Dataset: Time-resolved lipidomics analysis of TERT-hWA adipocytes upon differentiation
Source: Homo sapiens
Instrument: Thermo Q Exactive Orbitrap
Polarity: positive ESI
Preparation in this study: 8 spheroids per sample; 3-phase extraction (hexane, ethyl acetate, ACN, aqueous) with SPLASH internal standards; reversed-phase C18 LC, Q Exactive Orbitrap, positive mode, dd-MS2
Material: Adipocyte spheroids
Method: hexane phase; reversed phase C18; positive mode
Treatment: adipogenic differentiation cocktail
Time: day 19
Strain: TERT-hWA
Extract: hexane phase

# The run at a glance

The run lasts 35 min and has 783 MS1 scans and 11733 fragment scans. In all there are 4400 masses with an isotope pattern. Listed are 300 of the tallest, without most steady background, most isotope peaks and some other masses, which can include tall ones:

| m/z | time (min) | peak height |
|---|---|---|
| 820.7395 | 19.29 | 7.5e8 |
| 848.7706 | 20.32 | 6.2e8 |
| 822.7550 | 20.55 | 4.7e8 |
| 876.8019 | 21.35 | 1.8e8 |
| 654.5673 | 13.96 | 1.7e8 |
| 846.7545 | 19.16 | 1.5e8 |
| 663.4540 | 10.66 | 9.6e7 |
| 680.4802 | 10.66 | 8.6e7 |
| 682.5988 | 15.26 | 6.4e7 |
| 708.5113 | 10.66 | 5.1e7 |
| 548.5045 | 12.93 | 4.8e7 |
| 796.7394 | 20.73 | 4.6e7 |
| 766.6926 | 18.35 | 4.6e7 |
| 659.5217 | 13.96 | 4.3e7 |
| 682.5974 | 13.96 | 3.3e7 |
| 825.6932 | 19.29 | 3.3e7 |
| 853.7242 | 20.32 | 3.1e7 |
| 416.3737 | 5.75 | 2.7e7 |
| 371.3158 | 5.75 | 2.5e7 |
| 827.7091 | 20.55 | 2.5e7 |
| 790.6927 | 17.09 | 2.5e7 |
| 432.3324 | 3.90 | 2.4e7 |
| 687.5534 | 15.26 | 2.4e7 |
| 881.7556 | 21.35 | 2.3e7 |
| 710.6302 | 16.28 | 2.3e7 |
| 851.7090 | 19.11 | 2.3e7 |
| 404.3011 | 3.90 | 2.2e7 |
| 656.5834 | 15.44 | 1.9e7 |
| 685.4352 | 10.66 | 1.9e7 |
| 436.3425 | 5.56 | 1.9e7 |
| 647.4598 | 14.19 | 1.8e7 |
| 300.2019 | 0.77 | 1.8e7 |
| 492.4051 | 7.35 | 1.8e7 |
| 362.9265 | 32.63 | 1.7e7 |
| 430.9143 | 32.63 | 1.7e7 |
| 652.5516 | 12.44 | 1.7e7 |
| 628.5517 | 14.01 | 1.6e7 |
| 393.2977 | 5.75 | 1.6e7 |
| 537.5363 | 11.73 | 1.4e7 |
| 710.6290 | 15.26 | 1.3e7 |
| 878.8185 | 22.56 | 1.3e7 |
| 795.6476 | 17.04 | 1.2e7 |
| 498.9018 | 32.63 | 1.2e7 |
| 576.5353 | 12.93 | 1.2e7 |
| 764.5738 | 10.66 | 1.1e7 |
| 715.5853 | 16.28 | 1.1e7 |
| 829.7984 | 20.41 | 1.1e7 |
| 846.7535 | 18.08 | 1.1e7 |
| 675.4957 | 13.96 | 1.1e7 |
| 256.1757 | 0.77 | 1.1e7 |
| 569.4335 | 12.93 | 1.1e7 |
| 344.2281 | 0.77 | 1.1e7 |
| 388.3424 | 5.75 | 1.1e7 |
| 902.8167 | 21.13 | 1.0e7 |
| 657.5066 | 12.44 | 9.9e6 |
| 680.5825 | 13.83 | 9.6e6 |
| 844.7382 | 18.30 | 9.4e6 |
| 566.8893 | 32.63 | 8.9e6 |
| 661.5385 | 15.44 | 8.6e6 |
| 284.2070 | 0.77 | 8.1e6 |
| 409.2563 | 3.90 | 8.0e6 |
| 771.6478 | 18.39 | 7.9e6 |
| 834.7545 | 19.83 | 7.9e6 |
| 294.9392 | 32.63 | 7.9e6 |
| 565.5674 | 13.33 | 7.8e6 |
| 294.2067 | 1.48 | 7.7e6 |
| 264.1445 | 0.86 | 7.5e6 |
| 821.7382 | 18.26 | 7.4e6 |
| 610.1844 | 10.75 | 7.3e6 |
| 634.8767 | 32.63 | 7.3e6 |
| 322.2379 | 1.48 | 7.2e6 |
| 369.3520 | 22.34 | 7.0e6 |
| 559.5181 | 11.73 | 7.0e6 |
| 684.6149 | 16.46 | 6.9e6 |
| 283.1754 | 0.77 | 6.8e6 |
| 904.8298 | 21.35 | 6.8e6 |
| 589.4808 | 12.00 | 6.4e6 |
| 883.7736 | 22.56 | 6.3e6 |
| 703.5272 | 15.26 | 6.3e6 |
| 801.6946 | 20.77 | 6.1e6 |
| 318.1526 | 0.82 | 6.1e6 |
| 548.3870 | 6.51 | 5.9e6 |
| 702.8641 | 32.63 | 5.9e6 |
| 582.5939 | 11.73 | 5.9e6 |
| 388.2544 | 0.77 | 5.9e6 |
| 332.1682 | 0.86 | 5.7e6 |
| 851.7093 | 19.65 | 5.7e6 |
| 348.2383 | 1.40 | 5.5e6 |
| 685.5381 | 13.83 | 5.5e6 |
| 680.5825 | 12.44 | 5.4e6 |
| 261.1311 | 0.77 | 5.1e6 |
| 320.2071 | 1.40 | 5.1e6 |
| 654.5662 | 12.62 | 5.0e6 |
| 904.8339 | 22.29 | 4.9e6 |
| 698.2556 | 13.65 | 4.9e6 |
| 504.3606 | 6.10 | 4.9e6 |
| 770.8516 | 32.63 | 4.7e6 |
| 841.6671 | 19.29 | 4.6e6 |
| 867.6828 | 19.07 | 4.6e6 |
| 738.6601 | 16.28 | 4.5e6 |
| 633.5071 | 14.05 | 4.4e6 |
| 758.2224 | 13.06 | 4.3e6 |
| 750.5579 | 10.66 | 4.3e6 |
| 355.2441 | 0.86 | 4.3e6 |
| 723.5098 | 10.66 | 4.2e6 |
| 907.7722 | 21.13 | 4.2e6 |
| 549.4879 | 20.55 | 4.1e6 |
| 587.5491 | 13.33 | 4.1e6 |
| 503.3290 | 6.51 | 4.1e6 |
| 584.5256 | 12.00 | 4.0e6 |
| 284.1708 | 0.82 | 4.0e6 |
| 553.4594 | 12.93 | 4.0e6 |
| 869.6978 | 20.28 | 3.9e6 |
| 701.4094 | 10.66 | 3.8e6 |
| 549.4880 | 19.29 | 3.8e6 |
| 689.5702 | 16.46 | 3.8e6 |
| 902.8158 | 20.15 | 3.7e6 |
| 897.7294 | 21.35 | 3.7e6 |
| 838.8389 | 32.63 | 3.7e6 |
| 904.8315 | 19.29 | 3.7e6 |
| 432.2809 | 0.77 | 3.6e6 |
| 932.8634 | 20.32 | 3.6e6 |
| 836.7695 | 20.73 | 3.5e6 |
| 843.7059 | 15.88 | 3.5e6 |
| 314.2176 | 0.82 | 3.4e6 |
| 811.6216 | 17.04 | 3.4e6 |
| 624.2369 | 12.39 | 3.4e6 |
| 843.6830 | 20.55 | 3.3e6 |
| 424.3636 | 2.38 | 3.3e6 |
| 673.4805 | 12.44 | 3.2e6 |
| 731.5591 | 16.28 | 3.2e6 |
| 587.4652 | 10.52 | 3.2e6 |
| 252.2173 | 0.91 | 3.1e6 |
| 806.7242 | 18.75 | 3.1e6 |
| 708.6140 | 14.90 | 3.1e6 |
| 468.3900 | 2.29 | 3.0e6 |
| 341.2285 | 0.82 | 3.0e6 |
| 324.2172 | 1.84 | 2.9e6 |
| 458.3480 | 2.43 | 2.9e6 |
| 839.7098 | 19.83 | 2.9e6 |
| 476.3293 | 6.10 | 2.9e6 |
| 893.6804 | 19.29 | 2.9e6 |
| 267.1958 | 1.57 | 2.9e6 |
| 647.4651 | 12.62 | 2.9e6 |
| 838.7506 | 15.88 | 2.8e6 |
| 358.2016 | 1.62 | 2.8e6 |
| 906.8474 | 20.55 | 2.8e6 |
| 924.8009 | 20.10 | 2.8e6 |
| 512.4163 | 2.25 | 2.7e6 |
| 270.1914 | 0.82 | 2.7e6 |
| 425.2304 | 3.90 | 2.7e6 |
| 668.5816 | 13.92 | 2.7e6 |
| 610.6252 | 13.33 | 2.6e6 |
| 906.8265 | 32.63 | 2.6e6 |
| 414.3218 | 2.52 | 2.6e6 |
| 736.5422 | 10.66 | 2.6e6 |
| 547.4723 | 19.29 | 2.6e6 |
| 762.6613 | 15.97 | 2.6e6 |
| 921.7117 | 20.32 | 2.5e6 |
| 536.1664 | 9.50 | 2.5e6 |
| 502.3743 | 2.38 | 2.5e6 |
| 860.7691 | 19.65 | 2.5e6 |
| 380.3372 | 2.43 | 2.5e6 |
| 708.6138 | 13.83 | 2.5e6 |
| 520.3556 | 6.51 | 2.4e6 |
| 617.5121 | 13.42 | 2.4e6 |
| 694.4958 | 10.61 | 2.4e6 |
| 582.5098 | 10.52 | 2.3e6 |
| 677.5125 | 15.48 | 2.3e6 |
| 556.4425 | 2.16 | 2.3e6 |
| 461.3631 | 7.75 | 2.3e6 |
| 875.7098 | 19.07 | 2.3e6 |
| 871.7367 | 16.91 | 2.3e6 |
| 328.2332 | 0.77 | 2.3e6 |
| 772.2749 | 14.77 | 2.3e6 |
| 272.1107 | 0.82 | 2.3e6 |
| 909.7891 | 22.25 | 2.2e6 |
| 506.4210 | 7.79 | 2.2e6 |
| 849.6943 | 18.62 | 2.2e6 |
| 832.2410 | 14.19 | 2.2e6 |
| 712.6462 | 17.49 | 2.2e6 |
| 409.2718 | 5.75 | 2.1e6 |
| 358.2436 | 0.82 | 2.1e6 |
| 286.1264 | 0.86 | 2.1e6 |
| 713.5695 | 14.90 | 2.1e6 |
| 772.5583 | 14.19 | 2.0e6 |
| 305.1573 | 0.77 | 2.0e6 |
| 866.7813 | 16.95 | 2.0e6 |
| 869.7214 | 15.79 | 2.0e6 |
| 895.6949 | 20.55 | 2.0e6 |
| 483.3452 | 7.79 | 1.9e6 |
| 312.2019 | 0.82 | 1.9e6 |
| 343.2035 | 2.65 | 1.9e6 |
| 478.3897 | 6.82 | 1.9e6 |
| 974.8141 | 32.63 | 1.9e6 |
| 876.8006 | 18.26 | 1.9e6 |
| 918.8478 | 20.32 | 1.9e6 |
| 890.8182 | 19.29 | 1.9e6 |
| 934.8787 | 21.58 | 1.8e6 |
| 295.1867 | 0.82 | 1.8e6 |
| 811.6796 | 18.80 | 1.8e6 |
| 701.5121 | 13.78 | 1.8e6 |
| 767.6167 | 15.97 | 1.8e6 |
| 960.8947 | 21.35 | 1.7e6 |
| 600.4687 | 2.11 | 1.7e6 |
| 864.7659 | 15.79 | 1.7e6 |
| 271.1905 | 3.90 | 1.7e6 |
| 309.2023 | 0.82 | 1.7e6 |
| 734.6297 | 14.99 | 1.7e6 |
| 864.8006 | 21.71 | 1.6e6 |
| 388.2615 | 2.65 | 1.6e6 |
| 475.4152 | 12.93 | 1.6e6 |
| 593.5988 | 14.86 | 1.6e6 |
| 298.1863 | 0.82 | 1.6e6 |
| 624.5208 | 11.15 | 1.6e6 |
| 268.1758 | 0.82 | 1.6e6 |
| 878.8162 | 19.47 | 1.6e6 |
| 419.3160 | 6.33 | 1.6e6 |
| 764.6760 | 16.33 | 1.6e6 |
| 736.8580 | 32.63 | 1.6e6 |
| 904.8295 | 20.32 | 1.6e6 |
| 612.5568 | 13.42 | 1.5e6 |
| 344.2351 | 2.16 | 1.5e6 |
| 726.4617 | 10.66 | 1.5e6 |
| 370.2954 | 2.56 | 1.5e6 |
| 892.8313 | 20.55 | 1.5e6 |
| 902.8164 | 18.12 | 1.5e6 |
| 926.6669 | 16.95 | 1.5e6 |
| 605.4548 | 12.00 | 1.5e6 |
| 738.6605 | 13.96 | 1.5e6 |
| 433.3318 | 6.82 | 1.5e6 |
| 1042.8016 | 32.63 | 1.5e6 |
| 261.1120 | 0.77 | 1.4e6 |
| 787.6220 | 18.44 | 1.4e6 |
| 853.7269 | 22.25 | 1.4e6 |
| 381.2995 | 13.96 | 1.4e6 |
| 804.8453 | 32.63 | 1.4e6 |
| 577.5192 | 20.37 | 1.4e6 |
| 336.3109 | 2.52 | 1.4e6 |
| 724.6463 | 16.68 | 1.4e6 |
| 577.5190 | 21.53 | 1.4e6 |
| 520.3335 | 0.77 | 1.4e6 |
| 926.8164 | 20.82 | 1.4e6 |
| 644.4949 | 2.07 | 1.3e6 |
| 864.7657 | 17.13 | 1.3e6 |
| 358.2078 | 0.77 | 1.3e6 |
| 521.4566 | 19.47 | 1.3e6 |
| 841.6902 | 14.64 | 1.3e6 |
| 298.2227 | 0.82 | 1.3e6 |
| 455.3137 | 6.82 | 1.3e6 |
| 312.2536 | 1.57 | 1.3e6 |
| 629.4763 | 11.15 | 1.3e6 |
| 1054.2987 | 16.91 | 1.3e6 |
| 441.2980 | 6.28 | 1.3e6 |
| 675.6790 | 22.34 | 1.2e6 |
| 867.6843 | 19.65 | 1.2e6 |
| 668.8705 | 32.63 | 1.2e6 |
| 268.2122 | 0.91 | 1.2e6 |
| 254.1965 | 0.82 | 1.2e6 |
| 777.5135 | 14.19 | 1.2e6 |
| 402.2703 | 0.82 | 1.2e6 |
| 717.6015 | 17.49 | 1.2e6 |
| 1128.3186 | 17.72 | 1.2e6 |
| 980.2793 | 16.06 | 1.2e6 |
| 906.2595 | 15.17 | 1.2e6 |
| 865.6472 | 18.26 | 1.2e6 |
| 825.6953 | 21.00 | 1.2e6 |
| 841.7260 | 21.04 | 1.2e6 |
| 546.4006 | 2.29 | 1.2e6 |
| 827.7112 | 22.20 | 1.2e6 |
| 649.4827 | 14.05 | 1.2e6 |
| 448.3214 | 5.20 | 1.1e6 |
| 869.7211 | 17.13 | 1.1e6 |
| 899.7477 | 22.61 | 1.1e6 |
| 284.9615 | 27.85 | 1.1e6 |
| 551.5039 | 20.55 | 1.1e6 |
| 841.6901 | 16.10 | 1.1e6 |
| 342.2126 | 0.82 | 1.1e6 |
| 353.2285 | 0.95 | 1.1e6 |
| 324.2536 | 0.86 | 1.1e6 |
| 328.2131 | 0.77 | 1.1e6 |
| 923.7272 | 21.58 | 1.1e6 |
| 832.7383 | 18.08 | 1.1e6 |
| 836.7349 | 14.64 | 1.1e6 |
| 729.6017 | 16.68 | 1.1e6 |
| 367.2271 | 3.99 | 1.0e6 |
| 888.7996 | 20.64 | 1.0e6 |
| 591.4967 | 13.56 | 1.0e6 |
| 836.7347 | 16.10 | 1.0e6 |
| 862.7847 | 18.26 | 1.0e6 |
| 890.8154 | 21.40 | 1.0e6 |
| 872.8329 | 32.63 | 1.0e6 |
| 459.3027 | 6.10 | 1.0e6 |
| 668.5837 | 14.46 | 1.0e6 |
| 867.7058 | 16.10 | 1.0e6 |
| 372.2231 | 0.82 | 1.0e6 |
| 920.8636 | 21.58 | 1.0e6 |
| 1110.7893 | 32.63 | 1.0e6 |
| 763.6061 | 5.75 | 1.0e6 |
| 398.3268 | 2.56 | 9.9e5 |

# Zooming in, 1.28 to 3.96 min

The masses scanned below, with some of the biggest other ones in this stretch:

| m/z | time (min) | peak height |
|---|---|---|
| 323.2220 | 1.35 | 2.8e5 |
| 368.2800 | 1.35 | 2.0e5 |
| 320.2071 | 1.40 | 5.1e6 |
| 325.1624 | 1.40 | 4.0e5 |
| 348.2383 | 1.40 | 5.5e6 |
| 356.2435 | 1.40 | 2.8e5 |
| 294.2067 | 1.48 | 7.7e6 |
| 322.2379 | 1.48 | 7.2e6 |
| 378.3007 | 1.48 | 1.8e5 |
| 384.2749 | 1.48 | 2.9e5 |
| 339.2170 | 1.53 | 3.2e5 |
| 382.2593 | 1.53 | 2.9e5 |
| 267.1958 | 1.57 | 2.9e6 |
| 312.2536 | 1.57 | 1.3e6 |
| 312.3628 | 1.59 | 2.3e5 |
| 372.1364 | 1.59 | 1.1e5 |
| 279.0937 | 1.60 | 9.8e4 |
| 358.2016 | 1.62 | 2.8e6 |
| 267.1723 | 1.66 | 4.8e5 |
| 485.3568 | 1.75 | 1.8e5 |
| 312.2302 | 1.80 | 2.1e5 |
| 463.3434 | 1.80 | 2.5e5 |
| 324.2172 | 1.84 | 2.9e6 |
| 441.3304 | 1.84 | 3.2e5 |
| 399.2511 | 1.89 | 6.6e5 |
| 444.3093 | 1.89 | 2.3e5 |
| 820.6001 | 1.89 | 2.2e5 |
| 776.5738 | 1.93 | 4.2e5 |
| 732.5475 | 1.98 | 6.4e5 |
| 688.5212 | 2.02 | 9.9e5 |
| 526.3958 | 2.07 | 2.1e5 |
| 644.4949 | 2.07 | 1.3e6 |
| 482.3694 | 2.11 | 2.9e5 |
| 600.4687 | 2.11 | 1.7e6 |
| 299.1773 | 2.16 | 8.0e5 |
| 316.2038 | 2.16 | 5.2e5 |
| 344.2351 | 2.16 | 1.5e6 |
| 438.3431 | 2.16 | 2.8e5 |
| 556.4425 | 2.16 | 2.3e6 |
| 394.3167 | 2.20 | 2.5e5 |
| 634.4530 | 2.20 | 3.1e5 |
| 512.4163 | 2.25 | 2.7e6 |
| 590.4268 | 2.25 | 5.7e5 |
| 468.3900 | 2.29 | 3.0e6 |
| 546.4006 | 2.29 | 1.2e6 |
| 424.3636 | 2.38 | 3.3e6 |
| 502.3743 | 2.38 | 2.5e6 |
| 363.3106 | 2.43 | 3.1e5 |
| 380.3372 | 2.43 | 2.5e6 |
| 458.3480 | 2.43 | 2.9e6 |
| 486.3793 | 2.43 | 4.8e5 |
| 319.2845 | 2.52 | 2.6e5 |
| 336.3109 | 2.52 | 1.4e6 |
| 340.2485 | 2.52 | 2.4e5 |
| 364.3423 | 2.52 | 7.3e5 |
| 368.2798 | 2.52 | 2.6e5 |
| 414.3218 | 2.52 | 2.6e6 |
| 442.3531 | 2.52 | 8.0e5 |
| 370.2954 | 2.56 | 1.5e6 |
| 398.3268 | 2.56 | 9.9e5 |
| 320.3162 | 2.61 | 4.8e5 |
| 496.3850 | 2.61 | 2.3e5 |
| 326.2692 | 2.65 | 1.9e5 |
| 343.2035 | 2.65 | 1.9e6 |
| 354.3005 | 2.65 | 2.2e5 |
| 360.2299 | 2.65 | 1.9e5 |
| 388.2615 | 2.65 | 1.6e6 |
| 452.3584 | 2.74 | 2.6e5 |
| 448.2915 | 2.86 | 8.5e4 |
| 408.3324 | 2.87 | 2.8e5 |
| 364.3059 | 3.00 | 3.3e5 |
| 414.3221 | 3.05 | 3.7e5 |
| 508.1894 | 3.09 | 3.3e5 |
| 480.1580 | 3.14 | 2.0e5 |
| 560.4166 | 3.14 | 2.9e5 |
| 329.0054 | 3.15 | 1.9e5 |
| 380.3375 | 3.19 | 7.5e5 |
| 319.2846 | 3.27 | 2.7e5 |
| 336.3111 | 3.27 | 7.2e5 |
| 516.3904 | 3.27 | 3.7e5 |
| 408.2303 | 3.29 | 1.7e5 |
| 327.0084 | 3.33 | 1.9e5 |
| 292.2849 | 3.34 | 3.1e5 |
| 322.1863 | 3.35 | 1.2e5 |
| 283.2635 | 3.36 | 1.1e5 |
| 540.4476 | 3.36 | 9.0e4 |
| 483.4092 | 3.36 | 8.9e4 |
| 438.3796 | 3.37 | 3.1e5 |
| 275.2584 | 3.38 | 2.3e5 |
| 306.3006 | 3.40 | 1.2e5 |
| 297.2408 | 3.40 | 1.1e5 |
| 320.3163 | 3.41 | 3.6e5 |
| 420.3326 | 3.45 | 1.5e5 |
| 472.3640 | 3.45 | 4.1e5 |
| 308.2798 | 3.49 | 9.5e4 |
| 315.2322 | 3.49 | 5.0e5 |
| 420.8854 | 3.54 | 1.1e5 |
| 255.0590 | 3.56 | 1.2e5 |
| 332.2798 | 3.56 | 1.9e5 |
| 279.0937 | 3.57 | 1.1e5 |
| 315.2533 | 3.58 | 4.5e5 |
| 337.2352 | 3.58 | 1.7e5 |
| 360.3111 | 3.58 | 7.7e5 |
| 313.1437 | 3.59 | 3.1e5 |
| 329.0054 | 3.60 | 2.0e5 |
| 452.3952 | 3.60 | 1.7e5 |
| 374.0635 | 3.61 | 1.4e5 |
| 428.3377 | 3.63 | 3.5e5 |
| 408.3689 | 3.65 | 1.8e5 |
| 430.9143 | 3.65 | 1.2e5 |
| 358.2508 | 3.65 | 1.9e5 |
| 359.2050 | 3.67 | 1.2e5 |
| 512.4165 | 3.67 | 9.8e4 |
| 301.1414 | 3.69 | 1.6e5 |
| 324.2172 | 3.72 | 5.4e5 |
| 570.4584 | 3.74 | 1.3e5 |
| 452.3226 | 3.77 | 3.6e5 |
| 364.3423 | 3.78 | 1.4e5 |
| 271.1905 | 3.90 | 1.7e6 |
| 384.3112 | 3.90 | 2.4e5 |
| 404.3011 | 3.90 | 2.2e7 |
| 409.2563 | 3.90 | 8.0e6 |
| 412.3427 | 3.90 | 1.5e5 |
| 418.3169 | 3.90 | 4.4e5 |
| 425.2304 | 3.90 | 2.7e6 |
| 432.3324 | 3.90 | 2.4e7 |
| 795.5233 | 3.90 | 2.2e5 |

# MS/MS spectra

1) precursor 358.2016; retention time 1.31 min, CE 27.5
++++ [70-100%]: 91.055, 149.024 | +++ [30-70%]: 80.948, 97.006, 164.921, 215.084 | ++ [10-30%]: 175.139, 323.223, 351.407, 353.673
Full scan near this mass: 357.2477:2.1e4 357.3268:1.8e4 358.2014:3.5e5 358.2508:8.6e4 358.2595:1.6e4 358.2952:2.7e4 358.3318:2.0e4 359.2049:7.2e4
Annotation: Ion formula probably C21H28NO4+. Some main peaks are unassigned, so the spectrum may be mixed.

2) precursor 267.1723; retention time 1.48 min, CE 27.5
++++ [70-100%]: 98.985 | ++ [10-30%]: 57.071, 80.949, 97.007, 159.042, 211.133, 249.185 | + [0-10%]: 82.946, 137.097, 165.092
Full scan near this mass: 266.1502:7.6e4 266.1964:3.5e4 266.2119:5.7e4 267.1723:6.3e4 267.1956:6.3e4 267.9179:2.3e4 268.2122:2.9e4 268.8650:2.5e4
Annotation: [M+H]+ of C12H27O4P; best candidate, uncertain: Tributyl phosphate, CCCCOP(=O)(OCCCC)OCCCC. Estimated probability 0.67. Class: Organic phosphoric acids and derivatives. This scan alone may not settle the call. The spectrum may be mixed.
Ranked candidates for C12H27O4P [M+H]+: Tributyl phosphate, CCCCOP(=O)(OCCCC)OCCCC: 0.67; Triisobutyl phosphate, CC(C)COP(=O)(OCC(C)C)OCC(C)C: 0.04; other: 0.29

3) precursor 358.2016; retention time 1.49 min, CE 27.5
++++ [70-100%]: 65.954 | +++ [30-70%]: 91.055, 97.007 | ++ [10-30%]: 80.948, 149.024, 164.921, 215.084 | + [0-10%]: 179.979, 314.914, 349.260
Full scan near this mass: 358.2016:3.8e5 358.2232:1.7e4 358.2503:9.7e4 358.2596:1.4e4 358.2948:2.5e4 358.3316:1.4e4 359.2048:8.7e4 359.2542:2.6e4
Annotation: Ion formula probably C21H28NO4+. This scan alone may not settle the call. Some main peaks are unassigned, so the spectrum may be mixed.

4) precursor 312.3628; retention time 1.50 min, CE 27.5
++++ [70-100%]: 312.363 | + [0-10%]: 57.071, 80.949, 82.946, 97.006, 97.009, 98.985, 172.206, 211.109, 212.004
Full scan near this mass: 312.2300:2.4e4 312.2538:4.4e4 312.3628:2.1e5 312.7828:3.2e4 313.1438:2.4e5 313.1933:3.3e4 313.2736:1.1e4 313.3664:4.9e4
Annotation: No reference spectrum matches. No formula scored well. Low-mass fragments fit 172.206 C11H26N+.

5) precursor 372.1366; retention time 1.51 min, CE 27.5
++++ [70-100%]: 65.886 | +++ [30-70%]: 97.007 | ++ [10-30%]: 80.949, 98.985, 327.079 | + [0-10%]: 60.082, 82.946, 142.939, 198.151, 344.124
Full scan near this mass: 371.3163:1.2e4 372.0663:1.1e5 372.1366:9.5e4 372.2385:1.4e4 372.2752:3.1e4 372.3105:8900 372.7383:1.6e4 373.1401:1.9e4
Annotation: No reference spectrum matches. No formula scored well. Low-mass fragments fit 60.082 C3H10N+. The spectrum may be mixed.

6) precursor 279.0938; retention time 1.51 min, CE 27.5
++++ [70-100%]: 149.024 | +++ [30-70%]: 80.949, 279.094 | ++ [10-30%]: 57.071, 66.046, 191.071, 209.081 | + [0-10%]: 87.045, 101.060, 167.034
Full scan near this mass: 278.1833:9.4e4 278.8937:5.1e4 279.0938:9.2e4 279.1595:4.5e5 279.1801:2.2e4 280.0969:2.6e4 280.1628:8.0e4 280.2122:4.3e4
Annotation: Ion formula probably C18H16OP+. Some main peaks are unassigned, so the spectrum may be mixed. The spectrum may be mixed.

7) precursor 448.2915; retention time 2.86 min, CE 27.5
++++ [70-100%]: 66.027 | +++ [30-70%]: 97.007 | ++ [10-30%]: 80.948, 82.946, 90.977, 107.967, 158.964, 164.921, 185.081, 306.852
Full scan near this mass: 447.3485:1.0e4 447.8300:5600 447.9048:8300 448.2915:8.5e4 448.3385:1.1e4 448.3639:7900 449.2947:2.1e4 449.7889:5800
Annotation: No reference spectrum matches. No formula scored well.

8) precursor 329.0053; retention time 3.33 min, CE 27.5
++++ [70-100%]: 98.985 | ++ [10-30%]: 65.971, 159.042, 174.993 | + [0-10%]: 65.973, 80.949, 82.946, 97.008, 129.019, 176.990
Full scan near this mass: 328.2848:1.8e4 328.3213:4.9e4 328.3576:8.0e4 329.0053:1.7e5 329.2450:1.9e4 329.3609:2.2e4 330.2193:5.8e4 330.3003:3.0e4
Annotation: Ion formula probably C9H19Cl3O4P+. What was isolated is the M+2 isotope of that ion.

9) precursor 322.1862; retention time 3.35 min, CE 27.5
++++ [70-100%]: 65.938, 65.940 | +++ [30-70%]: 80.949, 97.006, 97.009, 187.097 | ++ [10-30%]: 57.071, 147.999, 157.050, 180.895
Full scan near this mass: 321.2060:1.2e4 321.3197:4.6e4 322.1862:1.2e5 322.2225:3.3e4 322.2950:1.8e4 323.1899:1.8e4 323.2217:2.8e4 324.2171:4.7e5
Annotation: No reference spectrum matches. No formula scored well.

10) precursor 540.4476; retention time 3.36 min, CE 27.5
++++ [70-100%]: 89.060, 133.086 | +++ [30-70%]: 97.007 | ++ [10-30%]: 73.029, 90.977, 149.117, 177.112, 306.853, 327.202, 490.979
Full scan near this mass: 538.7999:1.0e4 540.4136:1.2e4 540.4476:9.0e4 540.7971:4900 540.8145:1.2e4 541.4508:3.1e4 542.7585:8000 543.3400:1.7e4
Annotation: [M+NH4]+ of C28H58O8; a weak lead is CCCCCCCCCCCCCCOCCOCCOCCOCCOCCOCCOCCO or something close to it. Estimated probability 0.53. Class: Organooxygen compounds. This scan alone may not settle the call.

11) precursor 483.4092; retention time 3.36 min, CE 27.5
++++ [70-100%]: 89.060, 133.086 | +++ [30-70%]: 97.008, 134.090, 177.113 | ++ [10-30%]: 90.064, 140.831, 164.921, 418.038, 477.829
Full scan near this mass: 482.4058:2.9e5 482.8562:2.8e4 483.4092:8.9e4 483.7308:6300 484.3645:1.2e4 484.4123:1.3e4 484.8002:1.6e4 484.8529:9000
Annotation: The ion is C25H56NO7+. What was isolated is the M+1 isotope of that ion.

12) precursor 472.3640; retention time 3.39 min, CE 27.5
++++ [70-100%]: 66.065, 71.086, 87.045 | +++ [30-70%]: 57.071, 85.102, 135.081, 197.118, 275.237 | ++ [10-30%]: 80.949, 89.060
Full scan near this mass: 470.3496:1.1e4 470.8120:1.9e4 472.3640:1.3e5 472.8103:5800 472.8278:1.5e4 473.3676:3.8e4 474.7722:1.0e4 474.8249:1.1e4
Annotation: Ion formula probably C26H50NO6+. The call may need more than this one scan. Estimated probability 0.56.

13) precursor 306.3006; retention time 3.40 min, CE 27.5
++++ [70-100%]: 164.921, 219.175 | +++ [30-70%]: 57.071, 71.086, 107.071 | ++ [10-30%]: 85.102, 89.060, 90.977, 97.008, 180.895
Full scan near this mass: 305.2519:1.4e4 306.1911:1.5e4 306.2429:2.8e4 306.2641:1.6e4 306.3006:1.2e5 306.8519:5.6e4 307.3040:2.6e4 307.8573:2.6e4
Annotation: C17H40NO3+; most likely C17H36O3 as [M+NH4]+. No structure assigned. Some main peaks are unassigned, so the spectrum may be mixed.

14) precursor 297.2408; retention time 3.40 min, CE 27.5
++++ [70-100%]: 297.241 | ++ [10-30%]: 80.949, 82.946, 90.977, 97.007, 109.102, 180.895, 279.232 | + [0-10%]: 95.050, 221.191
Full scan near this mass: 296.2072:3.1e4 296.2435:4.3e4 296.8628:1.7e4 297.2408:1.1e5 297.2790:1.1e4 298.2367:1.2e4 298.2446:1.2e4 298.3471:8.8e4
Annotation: The ion is C16H34NaO3+. Another ion of the same compound would help confirm this.

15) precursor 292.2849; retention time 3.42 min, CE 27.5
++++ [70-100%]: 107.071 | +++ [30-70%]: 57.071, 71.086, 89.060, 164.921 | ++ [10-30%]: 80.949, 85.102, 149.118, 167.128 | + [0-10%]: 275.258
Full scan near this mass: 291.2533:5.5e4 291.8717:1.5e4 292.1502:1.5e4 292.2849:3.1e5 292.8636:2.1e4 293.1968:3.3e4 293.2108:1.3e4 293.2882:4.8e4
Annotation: C16H38NO3+; most likely C16H34O3 as [M+NH4]+. No structure assigned. Estimated probability 0.85. Class: Organooxygen compounds.
Ranked candidates for C16H34O3 [M+NH4]+: 2-(2-dodecoxyethoxy)ethanol, CCCCCCCCCCCCOCCOCCO: 0.48; other: 0.52

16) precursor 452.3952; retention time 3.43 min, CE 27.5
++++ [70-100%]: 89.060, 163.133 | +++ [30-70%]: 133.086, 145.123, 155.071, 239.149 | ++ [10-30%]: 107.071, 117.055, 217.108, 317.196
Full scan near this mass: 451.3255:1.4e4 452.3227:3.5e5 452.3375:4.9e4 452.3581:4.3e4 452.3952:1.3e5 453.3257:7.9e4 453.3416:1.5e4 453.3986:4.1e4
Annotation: C24H54NO6+; most likely C24H50O6 as [M+NH4]+. No structure assigned. Estimated probability 0.78. The spectrum may be mixed.
Ranked candidates for C24H50O6 [M+NH4]+: CCCCCCCCCCCCCCOCCOCCOCCOCCOCCO: 0.19; CCCCCCCCCCOCCOCCOCCOCCOCCOCCCC: 0.09; other: 0.72

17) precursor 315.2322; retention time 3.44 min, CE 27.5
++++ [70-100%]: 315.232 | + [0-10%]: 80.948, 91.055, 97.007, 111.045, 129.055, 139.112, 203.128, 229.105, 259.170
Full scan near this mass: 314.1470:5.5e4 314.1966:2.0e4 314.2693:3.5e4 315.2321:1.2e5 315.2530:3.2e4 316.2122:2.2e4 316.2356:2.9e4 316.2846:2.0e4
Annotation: The ion is C21H31O2+. This scan alone may not settle the call.

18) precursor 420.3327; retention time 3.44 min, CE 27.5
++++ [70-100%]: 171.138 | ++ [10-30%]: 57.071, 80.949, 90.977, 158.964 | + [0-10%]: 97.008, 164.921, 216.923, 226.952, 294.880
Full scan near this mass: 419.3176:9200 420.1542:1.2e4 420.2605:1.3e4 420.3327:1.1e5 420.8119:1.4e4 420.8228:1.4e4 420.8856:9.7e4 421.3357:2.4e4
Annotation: [M+NH4]+ of C22H42O6; best candidate, uncertain: Triethylene glycol bis(2-ethylhexanoate), CCCCC(CC)C(=O)OCCOCCOCCOC(=O)C(CC)CCCC. This scan alone may not settle the call. Estimated probability 0.52.
Ranked candidates for C22H42O6 [M+NH4]+: Triethylene glycol bis(2-ethylhexanoate), CCCCC(CC)C(=O)OCCOCCOCCOC(=O)C(CC)CCCC: 0.52; 2-[2-(2-octanoyloxyethoxy)ethoxy]ethyl octanoate, CCCCCCCC(=O)OCCOCCOCCOC(=O)CCCCCCC: 0.04; other: 0.44

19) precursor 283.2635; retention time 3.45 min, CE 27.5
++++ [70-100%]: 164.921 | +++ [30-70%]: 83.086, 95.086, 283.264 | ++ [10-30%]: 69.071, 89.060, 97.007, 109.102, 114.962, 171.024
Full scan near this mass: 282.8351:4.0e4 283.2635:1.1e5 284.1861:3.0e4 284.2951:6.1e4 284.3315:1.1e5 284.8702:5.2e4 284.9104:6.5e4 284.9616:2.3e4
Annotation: C18H35O2+; most likely C18H34O2 as [M+H]+. No structure assigned. Estimated probability 0.90.

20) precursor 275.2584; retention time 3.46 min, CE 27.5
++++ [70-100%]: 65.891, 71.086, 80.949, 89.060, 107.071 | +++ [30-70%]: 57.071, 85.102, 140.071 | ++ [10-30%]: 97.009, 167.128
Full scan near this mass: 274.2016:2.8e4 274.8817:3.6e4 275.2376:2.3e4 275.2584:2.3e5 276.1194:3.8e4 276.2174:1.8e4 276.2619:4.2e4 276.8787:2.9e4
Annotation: [M+H]+ of C16H34O3; a weak lead is 2-(2-dodecoxyethoxy)ethanol, CCCCCCCCCCCCOCCOCCO or something close to it. Estimated probability 0.60. Class: Organooxygen compounds.

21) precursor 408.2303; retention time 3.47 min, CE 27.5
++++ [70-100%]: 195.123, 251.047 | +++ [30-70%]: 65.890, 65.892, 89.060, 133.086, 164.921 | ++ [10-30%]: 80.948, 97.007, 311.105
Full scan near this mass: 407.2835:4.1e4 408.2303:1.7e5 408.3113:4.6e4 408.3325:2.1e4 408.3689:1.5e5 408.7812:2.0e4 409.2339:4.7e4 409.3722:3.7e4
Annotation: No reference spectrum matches. No formula scored well. Low-mass fragments fit 133.086 C6H13O3+, 89.060 C4H9O2+. Often a marker: 133.086 (polyethylene glycol unit), 89.060 (polyethylene glycol unit); isomers are possible. The spectrum may be mixed.

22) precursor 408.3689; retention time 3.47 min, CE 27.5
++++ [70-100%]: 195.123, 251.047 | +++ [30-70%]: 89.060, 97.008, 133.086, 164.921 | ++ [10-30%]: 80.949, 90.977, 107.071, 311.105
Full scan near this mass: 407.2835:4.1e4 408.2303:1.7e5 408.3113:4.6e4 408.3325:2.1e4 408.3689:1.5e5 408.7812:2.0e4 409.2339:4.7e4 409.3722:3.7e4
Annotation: Ion formula probably C22H50NO5+. Some main peaks are unassigned, so the spectrum may be mixed. The spectrum may be mixed.

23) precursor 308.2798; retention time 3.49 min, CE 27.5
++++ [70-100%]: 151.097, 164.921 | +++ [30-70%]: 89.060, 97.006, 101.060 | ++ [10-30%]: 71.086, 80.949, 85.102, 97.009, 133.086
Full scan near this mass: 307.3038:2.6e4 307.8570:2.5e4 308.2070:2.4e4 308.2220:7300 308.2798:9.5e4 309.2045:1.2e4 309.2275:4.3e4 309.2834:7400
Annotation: C16H38NO4+; most likely C16H34O4 as [M+NH4]+. No structure assigned. Estimated probability 0.84. Class: Organooxygen compounds.
Ranked candidates for C16H34O4 [M+NH4]+: 2-[2-(2-decoxyethoxy)ethoxy]ethanol, CCCCCCCCCCOCCOCCOCCO: 0.21; 2-[2-(2-decan-2-yloxyethoxy)ethoxy]ethanol, CCCCCCCCC(C)OCCOCCOCCO: 0.16; 2-[2-[2-(3-methylnonoxy)ethoxy]ethoxy]ethanol, CCCCCCC(C)CCOCCOCCOCCO: 0.03; 2-[2-(2-decan-3-yloxyethoxy)ethoxy]ethanol, CCCCCCCC(CC)OCCOCCOCCO: 0.03; other: 0.57

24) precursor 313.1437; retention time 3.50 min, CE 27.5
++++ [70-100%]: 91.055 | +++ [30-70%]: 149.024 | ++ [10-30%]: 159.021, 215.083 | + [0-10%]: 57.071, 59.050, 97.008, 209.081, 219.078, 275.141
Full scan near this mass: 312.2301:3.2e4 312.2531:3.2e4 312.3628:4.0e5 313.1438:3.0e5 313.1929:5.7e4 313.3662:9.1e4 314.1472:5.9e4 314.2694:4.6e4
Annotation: [M+H]+ of C19H20O4; probably Benzyl butyl phthalate, CCCCOC(=O)c1ccccc1C(=O)OCc1ccccc1 or a near isomer. Estimated probability 0.83. Class: Benzene and substituted derivatives.

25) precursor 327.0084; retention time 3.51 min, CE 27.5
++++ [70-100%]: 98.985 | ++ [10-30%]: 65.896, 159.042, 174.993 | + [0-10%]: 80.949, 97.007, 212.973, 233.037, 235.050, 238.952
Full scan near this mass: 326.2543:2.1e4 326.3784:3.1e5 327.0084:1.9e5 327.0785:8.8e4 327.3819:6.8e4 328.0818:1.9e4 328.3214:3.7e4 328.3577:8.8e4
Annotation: Ion formula probably C9H19Cl3O4P+. The spectrum may be mixed.

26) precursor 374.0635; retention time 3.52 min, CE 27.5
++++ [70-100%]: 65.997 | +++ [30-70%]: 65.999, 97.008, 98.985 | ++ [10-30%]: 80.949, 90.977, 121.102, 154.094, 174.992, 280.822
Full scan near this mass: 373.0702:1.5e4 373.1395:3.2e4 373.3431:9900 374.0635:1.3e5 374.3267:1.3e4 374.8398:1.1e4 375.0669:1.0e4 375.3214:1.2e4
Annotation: Likely inorganic or metal-containing ion. This scan alone may not settle the call. Estimated probability 0.78.

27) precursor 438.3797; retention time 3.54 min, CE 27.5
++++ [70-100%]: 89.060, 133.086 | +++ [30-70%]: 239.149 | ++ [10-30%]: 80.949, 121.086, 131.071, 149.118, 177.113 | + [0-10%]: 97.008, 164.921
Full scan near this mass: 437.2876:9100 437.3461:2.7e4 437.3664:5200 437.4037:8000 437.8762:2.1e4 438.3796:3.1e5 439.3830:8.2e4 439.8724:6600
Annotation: C23H52NO6+; most likely C23H48O6 as [M+NH4]+. No structure assigned. Estimated probability 0.86. Class: Organooxygen compounds.
Ranked candidates for C23H48O6 [M+NH4]+: 2-[2-[2-[2-(2-tridecoxyethoxy)ethoxy]ethoxy]ethoxy]ethanol, CCCCCCCCCCCCCOCCOCCOCCOCCOCCO: 0.13; CCCCCCCCCCCC(C)OCCOCCOCCOCCOCCO (in silico): 0.08; CCCCCCCC(CCCCC)OCCOCCOCCOCCOCCO: 0.03; other: 0.76

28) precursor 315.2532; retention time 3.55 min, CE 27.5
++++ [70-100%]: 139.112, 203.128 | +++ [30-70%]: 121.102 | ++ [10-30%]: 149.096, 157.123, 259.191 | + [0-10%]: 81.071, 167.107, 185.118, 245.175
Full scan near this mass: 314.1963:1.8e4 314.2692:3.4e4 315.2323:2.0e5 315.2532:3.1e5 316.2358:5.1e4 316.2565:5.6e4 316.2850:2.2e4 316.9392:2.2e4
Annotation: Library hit: Dibutyl sebacate; C18H34O4; [M+H]+; CCCCOC(=O)CCCCCCCCC(=O)OCCCC. Belongs to Lipids and lipid-like molecules / Fatty Acyls.

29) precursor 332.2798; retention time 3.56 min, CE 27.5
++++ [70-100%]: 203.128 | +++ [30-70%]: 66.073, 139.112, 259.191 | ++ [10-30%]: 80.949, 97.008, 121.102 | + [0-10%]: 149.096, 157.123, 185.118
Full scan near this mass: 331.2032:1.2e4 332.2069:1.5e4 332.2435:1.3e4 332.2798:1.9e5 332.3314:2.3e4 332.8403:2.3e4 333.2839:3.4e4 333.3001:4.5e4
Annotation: [M+NH4]+ of C18H34O4, probably Dibutyl sebacate, CCCCOC(=O)CCCCCCCCC(=O)OCCCC. Estimated probability 0.73. Class: Fatty Acyls.
Ranked candidates for C18H34O4 [M+NH4]+: Dibutyl sebacate, CCCCOC(=O)CCCCCCCCC(=O)OCCCC: 0.73; 1-O-butyl 10-O-(2-methylpropyl) decanedioate, CCCCOC(=O)CCCCCCCCC(=O)OCC(C)C: 0.03; other: 0.24

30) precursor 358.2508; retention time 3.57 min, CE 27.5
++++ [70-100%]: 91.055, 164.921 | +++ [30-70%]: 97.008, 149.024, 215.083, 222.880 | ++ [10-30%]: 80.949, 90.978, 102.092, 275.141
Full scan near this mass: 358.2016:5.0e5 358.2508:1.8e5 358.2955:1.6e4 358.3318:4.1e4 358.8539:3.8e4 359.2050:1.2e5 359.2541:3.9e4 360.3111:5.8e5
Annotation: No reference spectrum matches. No formula scored well. Low-mass fragments fit 102.092 C5H12NO+, 91.055 C7H7+. Often a marker: 91.055 (benzyl or tropylium); isomers are possible. The spectrum may be mixed.

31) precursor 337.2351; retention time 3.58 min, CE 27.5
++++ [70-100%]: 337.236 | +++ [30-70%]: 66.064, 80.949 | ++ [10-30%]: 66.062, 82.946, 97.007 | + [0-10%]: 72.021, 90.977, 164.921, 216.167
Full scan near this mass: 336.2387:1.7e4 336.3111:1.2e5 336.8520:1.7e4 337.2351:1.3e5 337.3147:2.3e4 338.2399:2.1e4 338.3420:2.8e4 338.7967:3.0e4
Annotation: Elutes with scan 28, and the two masses fit one molecule, C18H34O4, as [M+H]+ there and [M+Na]+ here. So this ion is probably C18H34NaO4+.

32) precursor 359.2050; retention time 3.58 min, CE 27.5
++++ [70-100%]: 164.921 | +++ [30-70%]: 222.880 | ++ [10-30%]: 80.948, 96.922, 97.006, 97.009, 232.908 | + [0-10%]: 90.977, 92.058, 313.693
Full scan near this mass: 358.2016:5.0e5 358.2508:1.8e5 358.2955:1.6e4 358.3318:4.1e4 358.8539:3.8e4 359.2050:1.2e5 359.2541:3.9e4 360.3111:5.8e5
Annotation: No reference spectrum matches. No formula scored well.

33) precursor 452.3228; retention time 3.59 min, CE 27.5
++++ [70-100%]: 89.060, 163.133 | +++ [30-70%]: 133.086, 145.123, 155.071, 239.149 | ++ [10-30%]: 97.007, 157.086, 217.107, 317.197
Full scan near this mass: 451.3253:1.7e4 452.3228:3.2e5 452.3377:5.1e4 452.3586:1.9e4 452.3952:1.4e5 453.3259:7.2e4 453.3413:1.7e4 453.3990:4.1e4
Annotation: [M+NH4]+ of C22H42O8, probably Bis[2-(2-butoxyethoxy)ethyl] hexandioate, CCCCOCCOCCOC(=O)CCCCC(=O)OCCOCCOCCCC. Estimated probability 0.72.
Ranked candidates for C22H42O8 [M+NH4]+: Bis[2-(2-butoxyethoxy)ethyl] hexandioate, CCCCOCCOCCOC(=O)CCCCC(=O)OCCOCCOCCCC: 0.72; other: 0.28

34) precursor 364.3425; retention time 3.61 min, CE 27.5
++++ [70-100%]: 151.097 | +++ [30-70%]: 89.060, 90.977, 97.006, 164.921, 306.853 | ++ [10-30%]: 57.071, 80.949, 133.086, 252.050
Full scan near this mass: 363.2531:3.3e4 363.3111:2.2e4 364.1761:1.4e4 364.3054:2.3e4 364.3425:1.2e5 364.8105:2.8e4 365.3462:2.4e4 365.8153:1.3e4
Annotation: [M+NH4]+ of C20H42O4; a weak lead is 2-[2-(2-tetradecoxyethoxy)ethoxy]ethanol, CCCCCCCCCCCCCCOCCOCCOCCO or something close to it. Some main peaks are unassigned, so the spectrum may be mixed.

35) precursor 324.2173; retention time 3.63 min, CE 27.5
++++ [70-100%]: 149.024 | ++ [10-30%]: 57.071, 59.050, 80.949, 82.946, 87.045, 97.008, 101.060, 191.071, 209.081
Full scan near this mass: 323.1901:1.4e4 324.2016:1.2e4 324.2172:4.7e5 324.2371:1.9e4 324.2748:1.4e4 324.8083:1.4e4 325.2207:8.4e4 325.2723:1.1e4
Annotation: Ion formula probably C18H30NO4+. Estimated probability 0.80.

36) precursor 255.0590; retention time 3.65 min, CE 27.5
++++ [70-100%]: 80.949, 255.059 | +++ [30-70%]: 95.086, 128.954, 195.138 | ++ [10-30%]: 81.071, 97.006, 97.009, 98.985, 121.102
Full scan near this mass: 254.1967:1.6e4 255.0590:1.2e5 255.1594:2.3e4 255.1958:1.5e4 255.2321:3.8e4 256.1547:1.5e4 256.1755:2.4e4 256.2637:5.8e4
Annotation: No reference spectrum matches. No formula scored well.

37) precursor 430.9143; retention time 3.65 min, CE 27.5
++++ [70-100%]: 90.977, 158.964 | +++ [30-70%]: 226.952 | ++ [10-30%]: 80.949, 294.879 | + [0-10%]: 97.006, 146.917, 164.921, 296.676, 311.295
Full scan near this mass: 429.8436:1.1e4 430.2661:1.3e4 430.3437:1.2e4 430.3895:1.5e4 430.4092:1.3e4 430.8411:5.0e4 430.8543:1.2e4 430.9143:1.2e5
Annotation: Likely salt cluster ion. Estimated probability 0.84.

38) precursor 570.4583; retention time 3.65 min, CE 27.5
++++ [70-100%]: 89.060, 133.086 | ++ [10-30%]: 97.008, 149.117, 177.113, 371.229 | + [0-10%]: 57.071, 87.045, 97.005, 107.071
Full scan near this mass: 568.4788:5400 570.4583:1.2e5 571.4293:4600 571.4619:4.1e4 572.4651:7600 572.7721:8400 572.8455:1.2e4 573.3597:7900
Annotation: C29H64NO9+; most likely C29H60O9 as [M+NH4]+. No structure assigned. Estimated probability 0.90. Class: Organooxygen compounds.
Ranked candidates for C29H60O9 [M+NH4]+: CCCCCCCCCCCCCOCCOCCOCCOCCOCCOCCOCCOCCO: 0.17; CCCCCCCCCCCC(C)OCCOCCOCCOCCOCCOCCOCCOCCO: 0.10; CCCCCCCCCCOCCOCCOCCOCCOCCOCCOCCOCCOC(C)C: 0.05; CC(C)CCCCCCCCCCOCCOCCOCCOCCOCCOCCOCCOCCO: 0.03; other: 0.65

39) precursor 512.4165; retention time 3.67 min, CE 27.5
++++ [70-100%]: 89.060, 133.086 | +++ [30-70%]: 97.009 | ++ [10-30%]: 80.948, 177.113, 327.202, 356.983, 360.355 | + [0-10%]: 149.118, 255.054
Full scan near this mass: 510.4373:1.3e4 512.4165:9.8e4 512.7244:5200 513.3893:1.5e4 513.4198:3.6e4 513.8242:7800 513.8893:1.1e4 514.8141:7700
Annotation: C26H58NO8+; most likely C26H54O8 as [M+NH4]+. No structure assigned. Estimated probability 0.89. Class: Organooxygen compounds. This scan alone may not settle the call.
Ranked candidates for C26H54O8 [M+NH4]+: Dodecylheptaglycol, CCCCCCCCCCCCOCCOCCOCCOCCOCCOCCOCCO: 0.29; CCCCCCCCCCC(C)OCCOCCOCCOCCOCCOCCOCCO (in silico): 0.04; other: 0.67

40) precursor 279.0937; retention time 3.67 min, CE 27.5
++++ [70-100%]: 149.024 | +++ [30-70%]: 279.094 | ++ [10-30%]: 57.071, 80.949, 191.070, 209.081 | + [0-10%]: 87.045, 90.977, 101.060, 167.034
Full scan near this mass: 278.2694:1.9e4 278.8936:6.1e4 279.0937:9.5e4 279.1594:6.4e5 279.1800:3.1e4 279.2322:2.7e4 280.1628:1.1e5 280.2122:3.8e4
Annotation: Ion formula probably C18H16OP+. The call may need more than this one scan. Some main peaks are unassigned, so the spectrum may be mixed. The spectrum may be mixed.

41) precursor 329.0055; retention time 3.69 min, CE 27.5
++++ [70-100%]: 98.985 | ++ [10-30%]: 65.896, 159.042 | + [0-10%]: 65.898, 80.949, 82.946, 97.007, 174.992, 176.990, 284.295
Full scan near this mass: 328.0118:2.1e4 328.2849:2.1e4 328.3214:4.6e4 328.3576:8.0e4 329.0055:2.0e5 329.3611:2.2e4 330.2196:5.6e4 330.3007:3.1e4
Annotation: Ion formula probably C9H19Cl3O4P+. What was isolated is the M+2 isotope of that ion.

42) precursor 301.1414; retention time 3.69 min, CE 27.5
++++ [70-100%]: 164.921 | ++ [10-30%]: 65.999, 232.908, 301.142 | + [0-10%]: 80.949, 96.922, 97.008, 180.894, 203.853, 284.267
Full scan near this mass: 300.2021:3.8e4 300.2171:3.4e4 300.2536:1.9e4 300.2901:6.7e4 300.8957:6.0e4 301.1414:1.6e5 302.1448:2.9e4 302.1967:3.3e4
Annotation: The ion is C16H22NaO4+. Another ion of the same compound would help confirm this. Some main peaks are unassigned, so the spectrum may be mixed.

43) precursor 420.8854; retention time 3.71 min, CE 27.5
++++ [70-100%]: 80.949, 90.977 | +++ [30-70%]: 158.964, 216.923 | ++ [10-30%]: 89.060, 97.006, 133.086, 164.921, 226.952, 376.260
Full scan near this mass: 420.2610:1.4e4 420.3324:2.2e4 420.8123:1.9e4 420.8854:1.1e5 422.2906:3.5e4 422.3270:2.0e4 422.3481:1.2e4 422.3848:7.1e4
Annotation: Likely inorganic or metal-containing ion. Estimated probability 0.80.

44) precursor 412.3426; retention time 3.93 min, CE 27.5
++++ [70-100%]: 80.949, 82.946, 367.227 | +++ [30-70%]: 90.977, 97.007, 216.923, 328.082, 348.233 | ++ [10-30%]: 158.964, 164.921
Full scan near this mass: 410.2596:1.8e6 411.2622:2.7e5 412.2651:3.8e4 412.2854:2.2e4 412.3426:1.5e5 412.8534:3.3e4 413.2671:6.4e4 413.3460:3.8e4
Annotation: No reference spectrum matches. No formula scored well.

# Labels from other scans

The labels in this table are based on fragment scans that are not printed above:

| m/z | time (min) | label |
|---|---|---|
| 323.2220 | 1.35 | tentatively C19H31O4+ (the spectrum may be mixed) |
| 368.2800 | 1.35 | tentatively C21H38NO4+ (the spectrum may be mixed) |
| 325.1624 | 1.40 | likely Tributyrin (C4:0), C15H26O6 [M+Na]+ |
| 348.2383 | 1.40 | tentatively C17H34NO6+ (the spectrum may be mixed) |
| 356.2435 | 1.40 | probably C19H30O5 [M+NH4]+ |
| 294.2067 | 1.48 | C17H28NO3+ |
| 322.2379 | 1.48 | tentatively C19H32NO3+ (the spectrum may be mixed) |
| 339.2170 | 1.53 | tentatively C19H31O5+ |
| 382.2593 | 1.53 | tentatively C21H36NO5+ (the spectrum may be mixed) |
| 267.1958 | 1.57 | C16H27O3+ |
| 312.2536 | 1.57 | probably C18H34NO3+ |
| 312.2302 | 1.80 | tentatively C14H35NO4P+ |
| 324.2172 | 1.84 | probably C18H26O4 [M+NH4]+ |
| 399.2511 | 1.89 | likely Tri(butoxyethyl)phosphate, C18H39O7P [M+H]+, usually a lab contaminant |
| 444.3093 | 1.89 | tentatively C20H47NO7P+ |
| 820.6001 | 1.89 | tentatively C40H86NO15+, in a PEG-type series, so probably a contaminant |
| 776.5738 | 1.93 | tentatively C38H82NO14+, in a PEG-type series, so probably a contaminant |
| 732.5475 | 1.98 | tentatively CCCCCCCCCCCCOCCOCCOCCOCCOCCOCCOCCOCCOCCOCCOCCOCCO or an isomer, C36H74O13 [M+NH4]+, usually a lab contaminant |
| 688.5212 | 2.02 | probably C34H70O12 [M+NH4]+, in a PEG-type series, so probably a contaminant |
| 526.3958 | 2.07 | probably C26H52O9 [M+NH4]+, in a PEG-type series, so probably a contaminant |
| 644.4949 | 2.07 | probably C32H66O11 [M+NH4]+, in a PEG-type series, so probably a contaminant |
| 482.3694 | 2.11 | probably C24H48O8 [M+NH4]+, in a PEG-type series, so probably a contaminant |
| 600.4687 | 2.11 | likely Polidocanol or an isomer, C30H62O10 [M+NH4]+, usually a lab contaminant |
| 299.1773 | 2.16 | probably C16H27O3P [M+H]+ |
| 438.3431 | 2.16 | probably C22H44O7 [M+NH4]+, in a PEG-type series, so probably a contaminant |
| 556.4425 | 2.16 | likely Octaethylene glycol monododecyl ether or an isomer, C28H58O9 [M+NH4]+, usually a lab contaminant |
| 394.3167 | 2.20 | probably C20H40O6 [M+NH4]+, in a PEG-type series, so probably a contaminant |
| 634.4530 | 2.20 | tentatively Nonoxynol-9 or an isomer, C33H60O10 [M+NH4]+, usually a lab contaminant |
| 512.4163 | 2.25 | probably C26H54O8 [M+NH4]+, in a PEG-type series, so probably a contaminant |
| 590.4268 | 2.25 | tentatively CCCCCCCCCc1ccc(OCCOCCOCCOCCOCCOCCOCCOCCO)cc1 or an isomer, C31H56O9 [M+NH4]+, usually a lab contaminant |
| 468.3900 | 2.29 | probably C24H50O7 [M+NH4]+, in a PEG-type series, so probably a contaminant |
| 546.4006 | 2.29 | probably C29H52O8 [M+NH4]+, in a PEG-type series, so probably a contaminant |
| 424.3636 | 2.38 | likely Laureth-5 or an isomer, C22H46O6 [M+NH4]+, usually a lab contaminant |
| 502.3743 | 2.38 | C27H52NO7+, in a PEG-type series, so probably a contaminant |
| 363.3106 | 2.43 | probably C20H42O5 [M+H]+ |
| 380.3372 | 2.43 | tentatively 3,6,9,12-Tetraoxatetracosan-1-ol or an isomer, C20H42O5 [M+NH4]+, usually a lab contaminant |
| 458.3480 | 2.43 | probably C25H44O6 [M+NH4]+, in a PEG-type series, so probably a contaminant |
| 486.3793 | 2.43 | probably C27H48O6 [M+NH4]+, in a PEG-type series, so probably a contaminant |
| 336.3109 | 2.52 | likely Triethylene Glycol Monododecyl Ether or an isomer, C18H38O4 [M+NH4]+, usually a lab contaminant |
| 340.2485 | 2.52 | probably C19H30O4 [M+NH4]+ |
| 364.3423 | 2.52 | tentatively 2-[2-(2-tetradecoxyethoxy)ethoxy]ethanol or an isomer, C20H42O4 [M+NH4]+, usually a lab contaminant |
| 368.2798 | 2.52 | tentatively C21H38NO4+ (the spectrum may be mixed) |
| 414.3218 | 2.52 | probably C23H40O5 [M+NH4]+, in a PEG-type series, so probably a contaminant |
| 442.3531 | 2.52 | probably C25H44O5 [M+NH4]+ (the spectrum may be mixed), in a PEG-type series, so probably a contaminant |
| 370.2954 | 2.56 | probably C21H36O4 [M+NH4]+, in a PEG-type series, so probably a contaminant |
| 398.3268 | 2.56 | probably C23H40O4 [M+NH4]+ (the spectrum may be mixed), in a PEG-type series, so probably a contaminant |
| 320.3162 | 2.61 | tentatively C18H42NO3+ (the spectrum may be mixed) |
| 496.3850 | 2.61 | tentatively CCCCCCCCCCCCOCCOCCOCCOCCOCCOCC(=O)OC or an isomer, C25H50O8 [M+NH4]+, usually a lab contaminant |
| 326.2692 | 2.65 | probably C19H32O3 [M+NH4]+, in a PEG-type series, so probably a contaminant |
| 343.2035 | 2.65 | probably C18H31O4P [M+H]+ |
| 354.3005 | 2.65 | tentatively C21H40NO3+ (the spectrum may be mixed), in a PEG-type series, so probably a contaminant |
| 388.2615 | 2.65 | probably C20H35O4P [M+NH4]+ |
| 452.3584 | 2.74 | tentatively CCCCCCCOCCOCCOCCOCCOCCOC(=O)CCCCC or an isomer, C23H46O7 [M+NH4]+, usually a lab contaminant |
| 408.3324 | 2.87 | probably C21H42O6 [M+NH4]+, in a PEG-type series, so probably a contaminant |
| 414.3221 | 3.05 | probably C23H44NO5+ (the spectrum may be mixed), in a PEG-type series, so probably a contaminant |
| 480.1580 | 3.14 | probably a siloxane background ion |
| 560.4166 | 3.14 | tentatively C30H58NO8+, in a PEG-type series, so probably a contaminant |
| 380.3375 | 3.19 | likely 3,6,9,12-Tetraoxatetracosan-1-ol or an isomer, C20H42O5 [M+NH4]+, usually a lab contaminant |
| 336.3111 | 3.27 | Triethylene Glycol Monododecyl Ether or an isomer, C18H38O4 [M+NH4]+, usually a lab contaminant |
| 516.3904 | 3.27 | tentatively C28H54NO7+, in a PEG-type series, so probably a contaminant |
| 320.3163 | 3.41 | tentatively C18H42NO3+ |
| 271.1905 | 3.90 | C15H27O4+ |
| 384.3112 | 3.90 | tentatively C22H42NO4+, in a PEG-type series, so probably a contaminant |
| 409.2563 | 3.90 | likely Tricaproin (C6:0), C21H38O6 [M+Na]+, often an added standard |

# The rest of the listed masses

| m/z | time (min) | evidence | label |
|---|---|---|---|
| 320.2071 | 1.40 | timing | probably [M+NH4]+ of the molecule that gives 325.1624 (likely Tributyrin (C4:0)) |
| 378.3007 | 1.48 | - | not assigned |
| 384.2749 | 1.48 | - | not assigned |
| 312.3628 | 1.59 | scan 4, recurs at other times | not assigned (perhaps background, or a peak's tail) |
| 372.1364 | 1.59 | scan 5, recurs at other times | not assigned (perhaps background, or a peak's tail) |
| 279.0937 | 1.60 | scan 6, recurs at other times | tentatively C18H16OP+ (the spectrum may be mixed) (perhaps background, or a peak's tail) |
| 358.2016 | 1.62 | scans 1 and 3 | tentatively C21H28NO4+ (the spectrum may be mixed) |
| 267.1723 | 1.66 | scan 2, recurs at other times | tentatively Tributyl phosphate, C12H27O4P [M+H]+ (the spectrum may be mixed), usually a lab contaminant (perhaps background, or a peak's tail) |
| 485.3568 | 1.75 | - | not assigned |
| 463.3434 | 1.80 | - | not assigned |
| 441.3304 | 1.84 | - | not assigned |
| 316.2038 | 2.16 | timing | probably [M+NH4]+ of the molecule that gives 299.1773 (C16H27O3P) |
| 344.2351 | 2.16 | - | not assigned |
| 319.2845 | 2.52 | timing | probably [M+H]+ of the molecule that gives 336.3109 (likely Triethylene Glycol Monododecyl Ether or an isomer), usually a lab contaminant |
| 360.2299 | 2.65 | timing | probably [M+NH4]+ of the molecule that gives 343.2035 (C18H31O4P) |
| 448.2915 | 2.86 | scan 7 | not assigned |
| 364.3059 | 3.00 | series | likely a PEG-type polymer or detergent, one of a series with steps of C2H4O |
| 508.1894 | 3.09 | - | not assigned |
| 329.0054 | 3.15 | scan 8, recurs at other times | perhaps an isotope peak of C9H19Cl3O4P+ (perhaps background, or a peak's tail) |
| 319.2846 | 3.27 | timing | probably [M+H]+ of the molecule that gives 336.3111 (Triethylene Glycol Monododecyl Ether or an isomer), usually a lab contaminant |
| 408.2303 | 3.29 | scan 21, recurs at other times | not assigned (perhaps background, or a peak's tail) |
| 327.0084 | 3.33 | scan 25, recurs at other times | tentatively C9H19Cl3O4P+ (the spectrum may be mixed) (perhaps background, or a peak's tail) |
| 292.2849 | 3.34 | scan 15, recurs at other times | probably C16H34O3 [M+NH4]+ (perhaps background, or a peak's tail) |
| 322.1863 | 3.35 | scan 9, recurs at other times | not assigned (perhaps background, or a peak's tail) |
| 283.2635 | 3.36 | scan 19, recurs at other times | probably C18H34O2 [M+H]+ (perhaps background, or a peak's tail) |
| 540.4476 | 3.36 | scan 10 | tentatively CCCCCCCCCCCCCCOCCOCCOCCOCCOCCOCCOCCO or an isomer, C28H58O8 [M+NH4]+, usually a lab contaminant |
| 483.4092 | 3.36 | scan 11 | perhaps an isotope peak of C25H56NO7+ |
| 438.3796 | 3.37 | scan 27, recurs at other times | probably C23H48O6 [M+NH4]+ (perhaps background, or a peak's tail) |
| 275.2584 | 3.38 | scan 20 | tentatively 2-(2-dodecoxyethoxy)ethanol or an isomer, C16H34O3 [M+H]+, usually a lab contaminant |
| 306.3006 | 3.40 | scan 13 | probably C17H36O3 [M+NH4]+ (the spectrum may be mixed) |
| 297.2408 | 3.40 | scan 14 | probably C16H34NaO3+ |
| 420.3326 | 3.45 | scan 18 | tentatively Triethylene glycol bis(2-ethylhexanoate), C22H42O6 [M+NH4]+, usually a lab contaminant |
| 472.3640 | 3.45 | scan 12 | tentatively C26H50NO6+, in a PEG-type series, so probably a contaminant |
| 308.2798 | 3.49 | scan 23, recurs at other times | probably C16H34O4 [M+NH4]+ (perhaps background, or a peak's tail) |
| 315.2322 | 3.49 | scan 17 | probably C21H31O2+ |
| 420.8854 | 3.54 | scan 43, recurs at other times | probably an inorganic or metal-containing ion (perhaps background, or a peak's tail) |
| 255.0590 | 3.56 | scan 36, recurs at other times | not assigned (perhaps background, or a peak's tail) |
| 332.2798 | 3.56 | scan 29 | likely Dibutyl sebacate, C18H34O4 [M+NH4]+, usually a lab contaminant |
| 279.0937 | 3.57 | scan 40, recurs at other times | tentatively C18H16OP+ (the spectrum may be mixed) (perhaps background, or a peak's tail) |
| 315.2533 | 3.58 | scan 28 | putatively Dibutyl sebacate, C18H34O4 [M+H]+, usually a lab contaminant |
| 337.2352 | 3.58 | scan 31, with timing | probably [M+Na]+ of the molecule that gives 315.2533 (putatively Dibutyl sebacate), usually a lab contaminant |
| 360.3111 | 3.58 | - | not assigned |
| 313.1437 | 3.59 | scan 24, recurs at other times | likely Benzyl butyl phthalate or an isomer, C19H20O4 [M+H]+, usually a lab contaminant (perhaps background, or a peak's tail) |
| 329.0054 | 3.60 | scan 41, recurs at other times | perhaps an isotope peak of C9H19Cl3O4P+ (perhaps background, or a peak's tail) |
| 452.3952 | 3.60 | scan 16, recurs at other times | probably C24H50O6 [M+NH4]+ (the spectrum may be mixed) (perhaps background, or a peak's tail) |
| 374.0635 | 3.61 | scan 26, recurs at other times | probably an inorganic or metal-containing ion (perhaps background, or a peak's tail) |
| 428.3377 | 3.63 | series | likely a PEG-type polymer or detergent, one of a series with steps of C2H4O |
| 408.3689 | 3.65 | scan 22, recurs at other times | tentatively C22H50NO5+ (the spectrum may be mixed) (perhaps background, or a peak's tail) |
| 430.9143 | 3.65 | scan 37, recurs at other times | probably a salt cluster ion (perhaps background, or a peak's tail) |
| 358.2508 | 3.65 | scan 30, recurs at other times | not assigned (perhaps background, or a peak's tail) |
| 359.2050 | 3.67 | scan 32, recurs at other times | not assigned (perhaps background, or a peak's tail) |
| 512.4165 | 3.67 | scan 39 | probably C26H54O8 [M+NH4]+ |
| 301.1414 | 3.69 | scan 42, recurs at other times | probably C16H22NaO4+ (the spectrum may be mixed) (perhaps background, or a peak's tail) |
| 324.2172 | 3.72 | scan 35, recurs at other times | tentatively C18H30NO4+ (perhaps background, or a peak's tail) |
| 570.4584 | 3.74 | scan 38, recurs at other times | probably C29H60O9 [M+NH4]+ (perhaps background, or a peak's tail) |
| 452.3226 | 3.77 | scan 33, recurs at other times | likely Bis[2-(2-butoxyethoxy)ethyl] hexandioate, C22H42O8 [M+NH4]+, usually a lab contaminant (perhaps background, or a peak's tail) |
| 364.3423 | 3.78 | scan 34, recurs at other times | tentatively 2-[2-(2-tetradecoxyethoxy)ethoxy]ethanol or an isomer, C20H42O4 [M+NH4]+ (the spectrum may be mixed), usually a lab contaminant (perhaps background, or a peak's tail) |
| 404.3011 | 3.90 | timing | probably [M+NH4]+ of the molecule that gives 409.2563 (likely Tricaproin (C6:0)), often an added standard |
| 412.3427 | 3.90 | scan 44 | not assigned |
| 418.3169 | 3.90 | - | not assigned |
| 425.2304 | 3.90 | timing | probably [M+K]+ of the molecule that gives 409.2563 (likely Tricaproin (C6:0)), often an added standard |
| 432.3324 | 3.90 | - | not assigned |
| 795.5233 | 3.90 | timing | probably [2M+Na]+ of the molecule that gives 409.2563 (likely Tricaproin (C6:0)), often an added standard |

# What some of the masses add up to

- At 1.40 min, 2 masses probably come from one molecule, likely Tributyrin (C4:0) (C15H26O6): 325.1624 [M+Na]+ and 320.2071 [M+NH4]+.
- At 2.16 min, 2 masses probably come from one molecule, C16H27O3P: 299.1773 [M+H]+ and 316.2038 [M+NH4]+.
- At 2.52 min, 2 masses probably come from one molecule, likely Triethylene Glycol Monododecyl Ether or an isomer (C18H38O4), usually a lab contaminant: 336.3109 [M+NH4]+ and 319.2845 [M+H]+.
- At 2.65 min, 2 masses probably come from one molecule, C18H31O4P: 343.2035 [M+H]+ and 360.2299 [M+NH4]+.
- At 3.27 min, 2 masses probably come from one molecule, Triethylene Glycol Monododecyl Ether or an isomer (C18H38O4), usually a lab contaminant: 336.3111 [M+NH4]+ and 319.2846 [M+H]+.
- At 3.58 min, 2 masses probably come from one molecule, putatively Dibutyl sebacate (C18H34O4), usually a lab contaminant: 315.2533 [M+H]+ and 337.2352 [M+Na]+.
- At 3.90 min, 4 masses probably come from one molecule, likely Tricaproin (C6:0) (C21H38O6), often an added standard: 409.2563 [M+Na]+, 404.3011 [M+NH4]+, 425.2304 [M+K]+ and 795.5233 [2M+Na]+.